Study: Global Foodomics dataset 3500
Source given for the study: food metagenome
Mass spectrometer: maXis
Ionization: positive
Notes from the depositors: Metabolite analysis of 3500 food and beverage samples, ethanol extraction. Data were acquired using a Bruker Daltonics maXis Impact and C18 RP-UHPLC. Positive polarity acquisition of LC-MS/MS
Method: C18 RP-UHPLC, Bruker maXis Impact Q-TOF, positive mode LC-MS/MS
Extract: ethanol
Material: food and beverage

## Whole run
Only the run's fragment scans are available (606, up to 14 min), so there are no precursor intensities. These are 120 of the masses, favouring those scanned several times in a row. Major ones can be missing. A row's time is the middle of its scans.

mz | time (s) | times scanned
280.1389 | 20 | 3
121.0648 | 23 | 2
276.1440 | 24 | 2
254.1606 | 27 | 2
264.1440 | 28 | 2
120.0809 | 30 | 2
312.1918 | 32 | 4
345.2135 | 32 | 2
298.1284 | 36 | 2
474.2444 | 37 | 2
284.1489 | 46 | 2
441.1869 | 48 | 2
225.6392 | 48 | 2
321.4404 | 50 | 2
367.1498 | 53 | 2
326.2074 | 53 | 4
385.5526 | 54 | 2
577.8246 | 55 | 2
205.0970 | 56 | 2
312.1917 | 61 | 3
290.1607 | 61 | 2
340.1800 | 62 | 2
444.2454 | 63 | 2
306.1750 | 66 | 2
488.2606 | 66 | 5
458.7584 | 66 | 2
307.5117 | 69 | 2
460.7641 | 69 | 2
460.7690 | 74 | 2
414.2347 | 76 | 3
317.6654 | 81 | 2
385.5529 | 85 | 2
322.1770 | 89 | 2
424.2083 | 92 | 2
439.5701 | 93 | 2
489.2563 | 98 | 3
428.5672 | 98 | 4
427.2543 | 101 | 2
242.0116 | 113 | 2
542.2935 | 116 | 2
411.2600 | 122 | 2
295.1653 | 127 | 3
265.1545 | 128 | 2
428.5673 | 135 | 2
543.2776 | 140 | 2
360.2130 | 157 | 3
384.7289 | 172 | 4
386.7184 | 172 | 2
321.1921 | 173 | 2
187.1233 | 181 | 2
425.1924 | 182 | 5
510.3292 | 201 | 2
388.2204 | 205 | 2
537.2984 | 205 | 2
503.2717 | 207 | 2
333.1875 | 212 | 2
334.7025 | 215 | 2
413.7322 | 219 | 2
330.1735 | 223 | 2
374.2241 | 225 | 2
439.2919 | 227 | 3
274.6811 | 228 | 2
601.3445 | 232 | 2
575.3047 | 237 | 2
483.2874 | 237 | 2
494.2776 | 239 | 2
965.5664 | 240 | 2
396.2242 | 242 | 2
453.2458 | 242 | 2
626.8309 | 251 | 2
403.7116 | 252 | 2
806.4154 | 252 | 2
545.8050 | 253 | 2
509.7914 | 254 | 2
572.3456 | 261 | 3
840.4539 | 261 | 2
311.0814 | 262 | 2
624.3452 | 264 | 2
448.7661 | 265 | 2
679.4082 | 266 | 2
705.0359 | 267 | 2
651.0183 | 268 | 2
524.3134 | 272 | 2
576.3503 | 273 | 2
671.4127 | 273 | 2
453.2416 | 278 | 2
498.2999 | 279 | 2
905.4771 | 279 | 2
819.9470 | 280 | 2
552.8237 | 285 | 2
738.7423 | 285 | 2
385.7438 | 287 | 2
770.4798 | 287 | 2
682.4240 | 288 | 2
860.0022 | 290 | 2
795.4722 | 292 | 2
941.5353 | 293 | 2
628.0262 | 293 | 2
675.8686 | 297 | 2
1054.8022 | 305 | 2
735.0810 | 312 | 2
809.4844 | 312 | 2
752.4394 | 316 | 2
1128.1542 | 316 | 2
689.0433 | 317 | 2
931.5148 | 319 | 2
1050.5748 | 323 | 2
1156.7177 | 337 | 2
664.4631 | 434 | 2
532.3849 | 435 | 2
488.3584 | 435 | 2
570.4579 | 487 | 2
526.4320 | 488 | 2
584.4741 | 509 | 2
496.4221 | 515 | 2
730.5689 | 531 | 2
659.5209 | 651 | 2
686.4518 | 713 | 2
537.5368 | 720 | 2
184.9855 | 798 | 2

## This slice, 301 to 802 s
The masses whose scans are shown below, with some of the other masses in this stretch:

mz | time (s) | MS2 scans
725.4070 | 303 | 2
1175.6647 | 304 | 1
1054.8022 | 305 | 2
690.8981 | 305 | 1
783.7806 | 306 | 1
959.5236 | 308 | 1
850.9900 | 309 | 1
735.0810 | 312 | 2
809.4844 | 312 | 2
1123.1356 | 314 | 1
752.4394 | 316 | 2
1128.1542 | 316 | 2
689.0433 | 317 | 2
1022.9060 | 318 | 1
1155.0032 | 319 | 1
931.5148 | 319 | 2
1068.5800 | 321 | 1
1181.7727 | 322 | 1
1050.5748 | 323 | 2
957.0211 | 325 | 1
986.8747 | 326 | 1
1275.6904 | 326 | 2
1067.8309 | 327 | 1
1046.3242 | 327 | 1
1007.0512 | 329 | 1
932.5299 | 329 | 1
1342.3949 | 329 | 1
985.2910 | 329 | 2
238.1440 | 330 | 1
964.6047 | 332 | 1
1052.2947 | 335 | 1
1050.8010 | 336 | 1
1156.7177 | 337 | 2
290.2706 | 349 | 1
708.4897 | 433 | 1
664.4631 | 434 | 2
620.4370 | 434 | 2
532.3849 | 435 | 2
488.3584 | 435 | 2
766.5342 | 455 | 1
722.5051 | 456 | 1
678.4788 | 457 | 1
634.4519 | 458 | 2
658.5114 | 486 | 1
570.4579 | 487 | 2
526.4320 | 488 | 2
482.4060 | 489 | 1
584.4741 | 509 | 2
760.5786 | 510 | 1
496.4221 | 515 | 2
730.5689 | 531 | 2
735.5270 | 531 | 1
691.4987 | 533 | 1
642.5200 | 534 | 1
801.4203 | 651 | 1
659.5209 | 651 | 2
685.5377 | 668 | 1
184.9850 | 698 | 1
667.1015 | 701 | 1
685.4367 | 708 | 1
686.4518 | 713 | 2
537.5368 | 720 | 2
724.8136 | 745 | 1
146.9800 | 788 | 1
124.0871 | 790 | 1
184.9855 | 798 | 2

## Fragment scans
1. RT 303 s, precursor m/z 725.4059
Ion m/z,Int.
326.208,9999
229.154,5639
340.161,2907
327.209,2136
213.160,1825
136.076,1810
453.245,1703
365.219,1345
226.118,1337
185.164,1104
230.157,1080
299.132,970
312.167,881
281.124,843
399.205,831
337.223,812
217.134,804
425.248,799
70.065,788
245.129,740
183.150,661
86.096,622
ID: Fragments with one fitting formula: 136.076 C8H10NO+, 70.065 C4H8N+.

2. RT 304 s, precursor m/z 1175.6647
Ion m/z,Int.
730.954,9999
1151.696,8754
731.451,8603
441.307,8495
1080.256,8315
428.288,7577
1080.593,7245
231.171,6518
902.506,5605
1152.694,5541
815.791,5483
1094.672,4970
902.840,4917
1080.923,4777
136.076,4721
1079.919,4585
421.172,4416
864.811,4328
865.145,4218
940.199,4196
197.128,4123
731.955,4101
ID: Fragments with one fitting formula: 136.076 C8H10NO+.

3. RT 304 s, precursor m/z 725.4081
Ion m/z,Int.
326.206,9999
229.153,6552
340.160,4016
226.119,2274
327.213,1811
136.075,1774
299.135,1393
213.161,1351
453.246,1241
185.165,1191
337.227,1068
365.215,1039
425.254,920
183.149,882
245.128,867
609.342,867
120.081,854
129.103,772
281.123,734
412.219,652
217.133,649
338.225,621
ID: Fragments with one fitting formula: 129.103 C6H13N2O+, 120.081 C8H10N+.

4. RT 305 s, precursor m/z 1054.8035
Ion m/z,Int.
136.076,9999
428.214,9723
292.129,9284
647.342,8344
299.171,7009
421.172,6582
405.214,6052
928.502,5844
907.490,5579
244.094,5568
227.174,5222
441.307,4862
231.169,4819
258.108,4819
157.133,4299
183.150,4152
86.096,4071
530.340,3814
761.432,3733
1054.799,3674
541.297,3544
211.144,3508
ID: Fragments with one fitting formula: 136.076 C8H10NO+, 86.096 C5H12N+.

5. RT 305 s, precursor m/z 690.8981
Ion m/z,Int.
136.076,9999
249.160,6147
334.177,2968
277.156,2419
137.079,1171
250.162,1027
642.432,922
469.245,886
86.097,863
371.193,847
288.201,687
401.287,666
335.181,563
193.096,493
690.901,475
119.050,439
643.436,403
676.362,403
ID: Fragments with one fitting formula: 136.076 C8H10NO+, 86.097 C5H12N+.

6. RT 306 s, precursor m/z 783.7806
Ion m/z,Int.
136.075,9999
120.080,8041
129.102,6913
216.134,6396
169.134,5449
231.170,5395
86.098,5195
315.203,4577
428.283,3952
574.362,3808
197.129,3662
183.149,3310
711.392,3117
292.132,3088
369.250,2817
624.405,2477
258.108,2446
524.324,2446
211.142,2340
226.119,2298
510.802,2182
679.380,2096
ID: Fragments with one fitting formula: 169.134 C9H17N2O+, 129.102 C6H13N2O+, 120.080 C8H10N+.

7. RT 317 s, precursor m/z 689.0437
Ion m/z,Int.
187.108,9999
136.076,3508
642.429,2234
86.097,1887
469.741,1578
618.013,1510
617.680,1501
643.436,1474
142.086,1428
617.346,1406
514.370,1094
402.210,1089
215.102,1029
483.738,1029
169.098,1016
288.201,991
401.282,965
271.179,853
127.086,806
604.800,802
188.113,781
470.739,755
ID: Fragments with one fitting formula: 142.086 C7H12NO2+, 136.076 C8H10NO+.

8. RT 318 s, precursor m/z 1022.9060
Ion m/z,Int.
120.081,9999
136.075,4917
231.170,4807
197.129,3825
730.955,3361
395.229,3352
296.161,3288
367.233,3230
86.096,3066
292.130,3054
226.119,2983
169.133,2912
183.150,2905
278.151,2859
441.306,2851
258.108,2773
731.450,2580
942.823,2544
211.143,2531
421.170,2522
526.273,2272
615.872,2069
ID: Fragments with one fitting formula: 120.081 C8H10N+, 86.096 C5H12N+.

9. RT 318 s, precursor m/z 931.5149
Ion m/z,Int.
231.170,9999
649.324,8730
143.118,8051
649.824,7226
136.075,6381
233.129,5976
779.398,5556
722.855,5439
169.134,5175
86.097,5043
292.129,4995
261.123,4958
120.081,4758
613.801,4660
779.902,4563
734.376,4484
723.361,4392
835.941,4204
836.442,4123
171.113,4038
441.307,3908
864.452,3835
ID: Fragments with one fitting formula: 171.113 C8H15N2O2+, 169.134 C9H17N2O+, 143.118 C7H15N2O+, 136.075 C8H10NO+, 120.081 C8H10N+.

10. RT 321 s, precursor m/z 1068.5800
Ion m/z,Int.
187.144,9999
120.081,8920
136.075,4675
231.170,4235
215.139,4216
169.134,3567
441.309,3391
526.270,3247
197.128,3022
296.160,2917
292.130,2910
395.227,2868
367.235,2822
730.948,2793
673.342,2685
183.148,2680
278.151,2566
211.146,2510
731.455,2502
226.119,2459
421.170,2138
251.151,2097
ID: Ion formula probably C52H79N10O14+. The selected precursor is its M+1 isotope peak.

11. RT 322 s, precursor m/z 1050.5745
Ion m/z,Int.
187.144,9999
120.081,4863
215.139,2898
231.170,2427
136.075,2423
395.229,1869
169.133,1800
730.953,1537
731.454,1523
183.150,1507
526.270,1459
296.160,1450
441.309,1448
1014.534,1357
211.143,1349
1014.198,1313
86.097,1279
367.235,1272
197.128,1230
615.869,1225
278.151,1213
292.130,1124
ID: Fragments with one fitting formula: 120.081 C8H10N+.

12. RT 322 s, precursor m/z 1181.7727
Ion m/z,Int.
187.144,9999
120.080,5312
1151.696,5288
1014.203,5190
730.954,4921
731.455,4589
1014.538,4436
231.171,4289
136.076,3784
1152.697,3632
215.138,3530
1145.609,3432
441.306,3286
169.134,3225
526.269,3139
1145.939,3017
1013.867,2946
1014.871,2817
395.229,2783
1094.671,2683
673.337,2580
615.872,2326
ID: Fragments with one fitting formula: 169.134 C9H17N2O+, 136.076 C8H10NO+, 120.080 C8H10N+.

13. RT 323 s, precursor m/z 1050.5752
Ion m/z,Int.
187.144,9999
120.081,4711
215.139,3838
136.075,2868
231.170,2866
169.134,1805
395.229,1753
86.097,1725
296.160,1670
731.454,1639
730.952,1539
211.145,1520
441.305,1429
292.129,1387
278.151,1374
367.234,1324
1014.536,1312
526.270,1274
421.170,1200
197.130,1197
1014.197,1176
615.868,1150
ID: Fragments with one fitting formula: 169.134 C9H17N2O+, 120.081 C8H10N+, 86.097 C5H12N+.

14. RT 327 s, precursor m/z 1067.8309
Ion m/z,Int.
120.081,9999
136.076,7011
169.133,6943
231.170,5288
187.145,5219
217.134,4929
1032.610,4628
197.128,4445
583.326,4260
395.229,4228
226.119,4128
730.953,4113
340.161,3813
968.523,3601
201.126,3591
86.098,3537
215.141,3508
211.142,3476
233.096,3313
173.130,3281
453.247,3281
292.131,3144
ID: Fragments with one fitting formula: 136.076 C8H10NO+, 120.081 C8H10N+.

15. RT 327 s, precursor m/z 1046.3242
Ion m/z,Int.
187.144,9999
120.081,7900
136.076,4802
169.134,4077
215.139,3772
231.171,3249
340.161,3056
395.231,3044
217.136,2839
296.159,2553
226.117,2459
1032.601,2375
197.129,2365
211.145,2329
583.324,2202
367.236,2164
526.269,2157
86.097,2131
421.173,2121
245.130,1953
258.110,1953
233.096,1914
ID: Fragments with one fitting formula: 169.134 C9H17N2O+, 136.076 C8H10NO+, 120.081 C8H10N+.

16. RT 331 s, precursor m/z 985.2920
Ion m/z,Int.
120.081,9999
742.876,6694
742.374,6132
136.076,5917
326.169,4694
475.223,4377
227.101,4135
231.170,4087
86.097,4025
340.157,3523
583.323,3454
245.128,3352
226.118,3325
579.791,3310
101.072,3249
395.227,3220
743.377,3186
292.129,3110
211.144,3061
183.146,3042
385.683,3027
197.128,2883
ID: Fragments with one fitting formula: 136.076 C8H10NO+, 120.081 C8H10N+, 86.097 C5H12N+.

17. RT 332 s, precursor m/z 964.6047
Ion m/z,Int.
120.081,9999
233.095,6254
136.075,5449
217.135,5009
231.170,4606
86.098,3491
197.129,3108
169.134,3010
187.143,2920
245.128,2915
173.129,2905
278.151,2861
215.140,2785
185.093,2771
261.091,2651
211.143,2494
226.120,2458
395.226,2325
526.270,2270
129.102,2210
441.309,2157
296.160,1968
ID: Fragments with one fitting formula: 169.134 C9H17N2O+, 120.081 C8H10N+.

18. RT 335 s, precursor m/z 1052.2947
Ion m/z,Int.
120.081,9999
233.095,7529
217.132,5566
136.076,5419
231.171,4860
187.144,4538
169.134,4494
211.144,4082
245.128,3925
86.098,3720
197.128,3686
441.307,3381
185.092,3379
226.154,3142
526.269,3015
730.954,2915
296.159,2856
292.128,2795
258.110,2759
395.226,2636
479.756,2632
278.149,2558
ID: Fragments with one fitting formula: 136.076 C8H10NO+, 120.081 C8H10N+.

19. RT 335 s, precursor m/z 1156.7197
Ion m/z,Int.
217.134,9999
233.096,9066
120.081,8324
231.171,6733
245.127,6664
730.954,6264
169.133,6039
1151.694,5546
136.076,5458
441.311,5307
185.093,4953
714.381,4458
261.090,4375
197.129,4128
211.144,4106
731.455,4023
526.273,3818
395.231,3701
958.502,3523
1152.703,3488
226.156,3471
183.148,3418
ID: Fragments with one fitting formula: 136.076 C8H10NO+, 120.081 C8H10N+.

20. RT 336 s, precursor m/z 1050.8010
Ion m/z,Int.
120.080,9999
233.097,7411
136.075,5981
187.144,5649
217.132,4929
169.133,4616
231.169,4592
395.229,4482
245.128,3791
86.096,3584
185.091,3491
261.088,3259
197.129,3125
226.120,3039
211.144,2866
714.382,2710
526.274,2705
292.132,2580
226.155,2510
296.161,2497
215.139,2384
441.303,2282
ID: Fragments with one fitting formula: 86.096 C5H12N+.

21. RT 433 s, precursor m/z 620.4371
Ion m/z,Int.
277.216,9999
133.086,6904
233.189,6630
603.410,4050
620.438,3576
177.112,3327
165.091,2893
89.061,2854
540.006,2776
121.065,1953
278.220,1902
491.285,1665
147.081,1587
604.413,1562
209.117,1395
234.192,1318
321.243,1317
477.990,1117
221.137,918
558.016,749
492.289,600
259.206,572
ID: Tentatively CCCCCCCCc1ccc(OCCOCCOCCOCCOCCOCCOCCOCCOCCO)cc1 or a related isomer (C32H58O10, [M+NH4]+).
Peak assignments: 89.061 C4H9O2+; 121.065 C8H9O+; 133.086 C6H13O3+; 147.081 C10H11O+; 165.091 C10H13O2+; 177.112 C8H17O4+; 209.117 C12H17O3+; 221.137 C10H21O5+; 233.189 C16H25O+; 259.206 C18H27O+; 277.216 C18H29O2+; 321.243 C20H33O3+; 491.285 C24H43O10+; 603.410 C32H59O10+; 620.438 C32H62NO10+ (precursor)

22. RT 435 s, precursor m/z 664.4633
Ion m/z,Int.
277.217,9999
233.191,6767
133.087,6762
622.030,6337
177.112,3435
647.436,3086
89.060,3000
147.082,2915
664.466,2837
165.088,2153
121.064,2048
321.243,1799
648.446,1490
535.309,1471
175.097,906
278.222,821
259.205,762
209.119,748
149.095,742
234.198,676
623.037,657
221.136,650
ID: Tentatively Oxtoxynol-10, CC(C)(C)CC(C)(C)c1ccc(OCCOCCOCCOCCOCCOCCOCCOCCOCCOCCO)cc1 or a related isomer (C34H62O11, [M+NH4]+).
Peak assignments: 89.060 C4H9O2+; 121.064 C8H9O+; 175.097 C8H15O4+; 177.112 C8H17O4+; 259.205 C18H27O+; 277.217 C18H29O2+; 321.243 C20H33O3+; 535.309 C26H47O11+; 647.436 C34H63O11+; 664.466 C34H66NO11+ (precursor)
Ranked candidates for C34H62O11 [M+NH4]+: Oxtoxynol-10, CC(C)(C)CC(C)(C)c1ccc(OCCOCCOCCOCCOCCOCCOCCOCCOCCOCCO)cc1 0.29; CCCCCCCCc1ccc(OCCOCCOCCOCCOCCOCCOCCOCCOCCOCCO)cc1 0.10; CCCCCC(C)(C)c1ccc(OCCOCCOCCOCCOCCOCCOCCOCCOCCOCCO)cc1 0.05; not listed 0.56

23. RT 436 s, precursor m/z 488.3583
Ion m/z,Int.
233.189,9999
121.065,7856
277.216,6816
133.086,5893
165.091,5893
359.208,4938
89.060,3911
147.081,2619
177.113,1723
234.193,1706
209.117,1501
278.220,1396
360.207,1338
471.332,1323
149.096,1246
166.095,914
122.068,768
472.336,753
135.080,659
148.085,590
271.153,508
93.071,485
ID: [M+NH4]+ of C26H46O7, probably CC(C)(C)CC(C)(C)c1ccc(OCCOCCOCCOCCOCCOCCO)cc1.
Peak assignments: 121.065 C8H9O+; 135.080 C9H11O+; 147.081 C10H11O+; 149.096 C10H13O+; 165.091 C10H13O2+; 209.117 C12H17O3+; 233.189 C16H25O+; 271.153 C14H23O5+; 359.208 C18H31O7+; 471.332 C26H47O7+
Ranked candidates for C26H46O7 [M+NH4]+: CC(C)(C)CC(C)(C)c1ccc(OCCOCCOCCOCCOCCOCCO)cc1 0.70; not listed 0.30

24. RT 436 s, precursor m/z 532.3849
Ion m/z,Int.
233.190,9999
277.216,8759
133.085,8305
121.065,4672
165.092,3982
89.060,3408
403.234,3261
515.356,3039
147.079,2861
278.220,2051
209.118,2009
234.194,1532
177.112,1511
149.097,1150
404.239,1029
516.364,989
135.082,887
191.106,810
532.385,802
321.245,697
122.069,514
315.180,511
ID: [M+NH4]+ of C28H50O8, probably CC(C)(C)CC(C)(C)c1ccc(OCCOCCOCCOCCOCCOCCOCCO)cc1.
Peak assignments: 121.065 C8H9O+; 191.106 C12H15O2+; 209.118 C12H17O3+; 233.190 C16H25O+; 277.216 C18H29O2+; 315.180 C16H27O6+; 403.234 C20H35O8+; 515.356 C28H51O8+; 532.385 C28H54NO8+ (precursor)
Ranked candidates for C28H50O8 [M+NH4]+: CC(C)(C)CC(C)(C)c1ccc(OCCOCCOCCOCCOCCOCCOCCO)cc1 0.76; not listed 0.24

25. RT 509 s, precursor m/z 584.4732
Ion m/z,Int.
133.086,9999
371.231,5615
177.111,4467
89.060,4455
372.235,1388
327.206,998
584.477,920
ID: Tentatively CCCCCCCCCCCCCCOCCOCCOCCOCCOCCOCCOCCOCCO or a related isomer (C30H62O9, [M+NH4]+). Likely class: Organooxygen compounds. A better scan would help confirm this.
Peak assignments: 89.060 C4H9O2+; 133.086 C6H13O3+; 584.477 C30H66NO9+ (precursor)

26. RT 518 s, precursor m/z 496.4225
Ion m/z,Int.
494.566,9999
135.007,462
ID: Ion formula probably C26H58NO7+. A better scan would help confirm this. Some main peaks are unassigned, so the spectrum may be mixed.

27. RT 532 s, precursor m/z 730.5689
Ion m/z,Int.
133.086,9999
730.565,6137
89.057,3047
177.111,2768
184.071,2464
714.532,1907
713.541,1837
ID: C37H80NO12+; most likely C37H76O12 as [M+NH4]+. No structure assigned. Likely class: Organooxygen compounds. A better scan would help confirm this.
Peak assignments: 133.086 C6H13O3+; 713.541 C37H77O12+; 730.565 C37H80NO12+ (precursor)
Ranked candidates for C37H76O12 [M+NH4]+: CCCCCCCCCCCCCCCOCCOCCOCCOCCOCCOCCOCCOCCOCCOCCOCCO 0.35; not listed 0.65

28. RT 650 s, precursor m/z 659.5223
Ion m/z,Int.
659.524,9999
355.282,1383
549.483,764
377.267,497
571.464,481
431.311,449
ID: Ion formula probably C39H72NaO6+.
Peak assignments: 355.282 C19H40NaO4+; 431.311 C25H44NaO4+; 549.483 C33H66NaO4+; 659.524 C39H72NaO6+ (precursor)

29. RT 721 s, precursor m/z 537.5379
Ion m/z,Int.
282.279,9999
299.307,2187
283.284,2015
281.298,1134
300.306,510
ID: Tentatively N-[2-(hexadecanoylamino)ethyl]hexadecanamide, CCCCCCCCCCCCCCCC(=O)NCCNC(=O)CCCCCCCCCCCCCCC or a related isomer (C34H68N2O2, [M+H]+).
Peak assignments: 282.279 C18H36NO+; 299.307 C18H39N2O+

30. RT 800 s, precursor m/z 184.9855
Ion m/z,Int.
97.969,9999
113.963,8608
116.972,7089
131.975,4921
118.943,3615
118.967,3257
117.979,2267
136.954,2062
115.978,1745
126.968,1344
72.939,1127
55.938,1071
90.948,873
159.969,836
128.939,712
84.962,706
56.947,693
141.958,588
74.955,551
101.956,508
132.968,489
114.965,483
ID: Reads as inorganic or metal-containing ion.

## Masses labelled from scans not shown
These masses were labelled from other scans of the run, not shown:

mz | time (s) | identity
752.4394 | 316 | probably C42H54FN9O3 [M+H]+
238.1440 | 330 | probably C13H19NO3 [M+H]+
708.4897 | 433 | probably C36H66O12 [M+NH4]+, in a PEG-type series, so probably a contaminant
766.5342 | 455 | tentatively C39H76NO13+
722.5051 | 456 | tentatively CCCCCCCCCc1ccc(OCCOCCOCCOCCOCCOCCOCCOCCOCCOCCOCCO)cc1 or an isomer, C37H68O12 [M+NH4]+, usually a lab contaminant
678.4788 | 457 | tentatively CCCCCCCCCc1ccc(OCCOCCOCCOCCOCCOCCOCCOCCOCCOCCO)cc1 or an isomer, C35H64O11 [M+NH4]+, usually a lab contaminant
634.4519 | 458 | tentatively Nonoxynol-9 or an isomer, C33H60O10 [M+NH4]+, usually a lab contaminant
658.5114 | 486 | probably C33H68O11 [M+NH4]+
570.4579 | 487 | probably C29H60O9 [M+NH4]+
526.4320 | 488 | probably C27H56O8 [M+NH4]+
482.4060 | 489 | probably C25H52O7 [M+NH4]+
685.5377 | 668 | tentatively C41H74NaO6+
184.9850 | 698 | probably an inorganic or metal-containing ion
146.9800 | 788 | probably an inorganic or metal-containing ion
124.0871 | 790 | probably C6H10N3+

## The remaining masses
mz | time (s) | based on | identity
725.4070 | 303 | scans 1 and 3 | unknown
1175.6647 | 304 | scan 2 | unknown
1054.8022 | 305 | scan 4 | unknown
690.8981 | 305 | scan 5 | unknown
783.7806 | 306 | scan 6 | unknown
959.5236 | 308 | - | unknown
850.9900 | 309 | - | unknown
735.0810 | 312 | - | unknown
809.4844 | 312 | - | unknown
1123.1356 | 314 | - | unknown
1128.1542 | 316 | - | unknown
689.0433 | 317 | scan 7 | unknown
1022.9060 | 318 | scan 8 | unknown
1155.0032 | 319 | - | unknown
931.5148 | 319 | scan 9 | unknown
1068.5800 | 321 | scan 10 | perhaps an isotope peak of C52H79N10O14+
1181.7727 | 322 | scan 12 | unknown
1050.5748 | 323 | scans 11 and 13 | unknown
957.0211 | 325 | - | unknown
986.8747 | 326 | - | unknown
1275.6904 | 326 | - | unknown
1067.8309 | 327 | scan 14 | unknown
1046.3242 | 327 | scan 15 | unknown
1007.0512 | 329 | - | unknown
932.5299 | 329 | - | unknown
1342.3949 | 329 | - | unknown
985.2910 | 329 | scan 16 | unknown
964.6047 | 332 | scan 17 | unknown
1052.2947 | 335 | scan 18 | unknown
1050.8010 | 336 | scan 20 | unknown
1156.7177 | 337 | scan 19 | unknown
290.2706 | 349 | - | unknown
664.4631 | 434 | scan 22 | tentatively Oxtoxynol-10 or an isomer, C34H62O11 [M+NH4]+, usually a lab contaminant
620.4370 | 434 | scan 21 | tentatively CCCCCCCCc1ccc(OCCOCCOCCOCCOCCOCCOCCOCCOCCO)cc1 or an isomer, C32H58O10 [M+NH4]+, usually a lab contaminant
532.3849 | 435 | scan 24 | likely CC(C)(C)CC(C)(C)c1ccc(OCCOCCOCCOCCOCCOCCOCCO)cc1, C28H50O8 [M+NH4]+, usually a lab contaminant
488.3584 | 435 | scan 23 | likely CC(C)(C)CC(C)(C)c1ccc(OCCOCCOCCOCCOCCOCCO)cc1, C26H46O7 [M+NH4]+, usually a lab contaminant
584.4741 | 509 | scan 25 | tentatively CCCCCCCCCCCCCCOCCOCCOCCOCCOCCOCCOCCOCCO or an isomer, C30H62O9 [M+NH4]+, usually a lab contaminant
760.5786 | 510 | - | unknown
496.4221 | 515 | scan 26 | tentatively C26H58NO7+ (the spectrum may be mixed)
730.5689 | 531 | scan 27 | probably C37H76O12 [M+NH4]+
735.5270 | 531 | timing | probably [M+Na]+ of the molecule that gives 730.5689 (C37H76O12)
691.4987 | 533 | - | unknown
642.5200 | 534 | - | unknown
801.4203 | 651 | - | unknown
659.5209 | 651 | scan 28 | tentatively C39H72NaO6+
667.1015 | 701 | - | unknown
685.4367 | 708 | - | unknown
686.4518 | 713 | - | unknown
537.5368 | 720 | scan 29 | tentatively N-[2-(hexadecanoylamino)ethyl]hexadecanamide or an isomer, C34H68N2O2 [M+H]+, usually a lab contaminant
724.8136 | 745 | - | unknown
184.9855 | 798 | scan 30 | probably an inorganic or metal-containing ion

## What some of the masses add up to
- At 531 s, 2 masses probably come from one molecule, C37H76O12: 730.5689 [M+NH4]+ and 735.5270 [M+Na]+.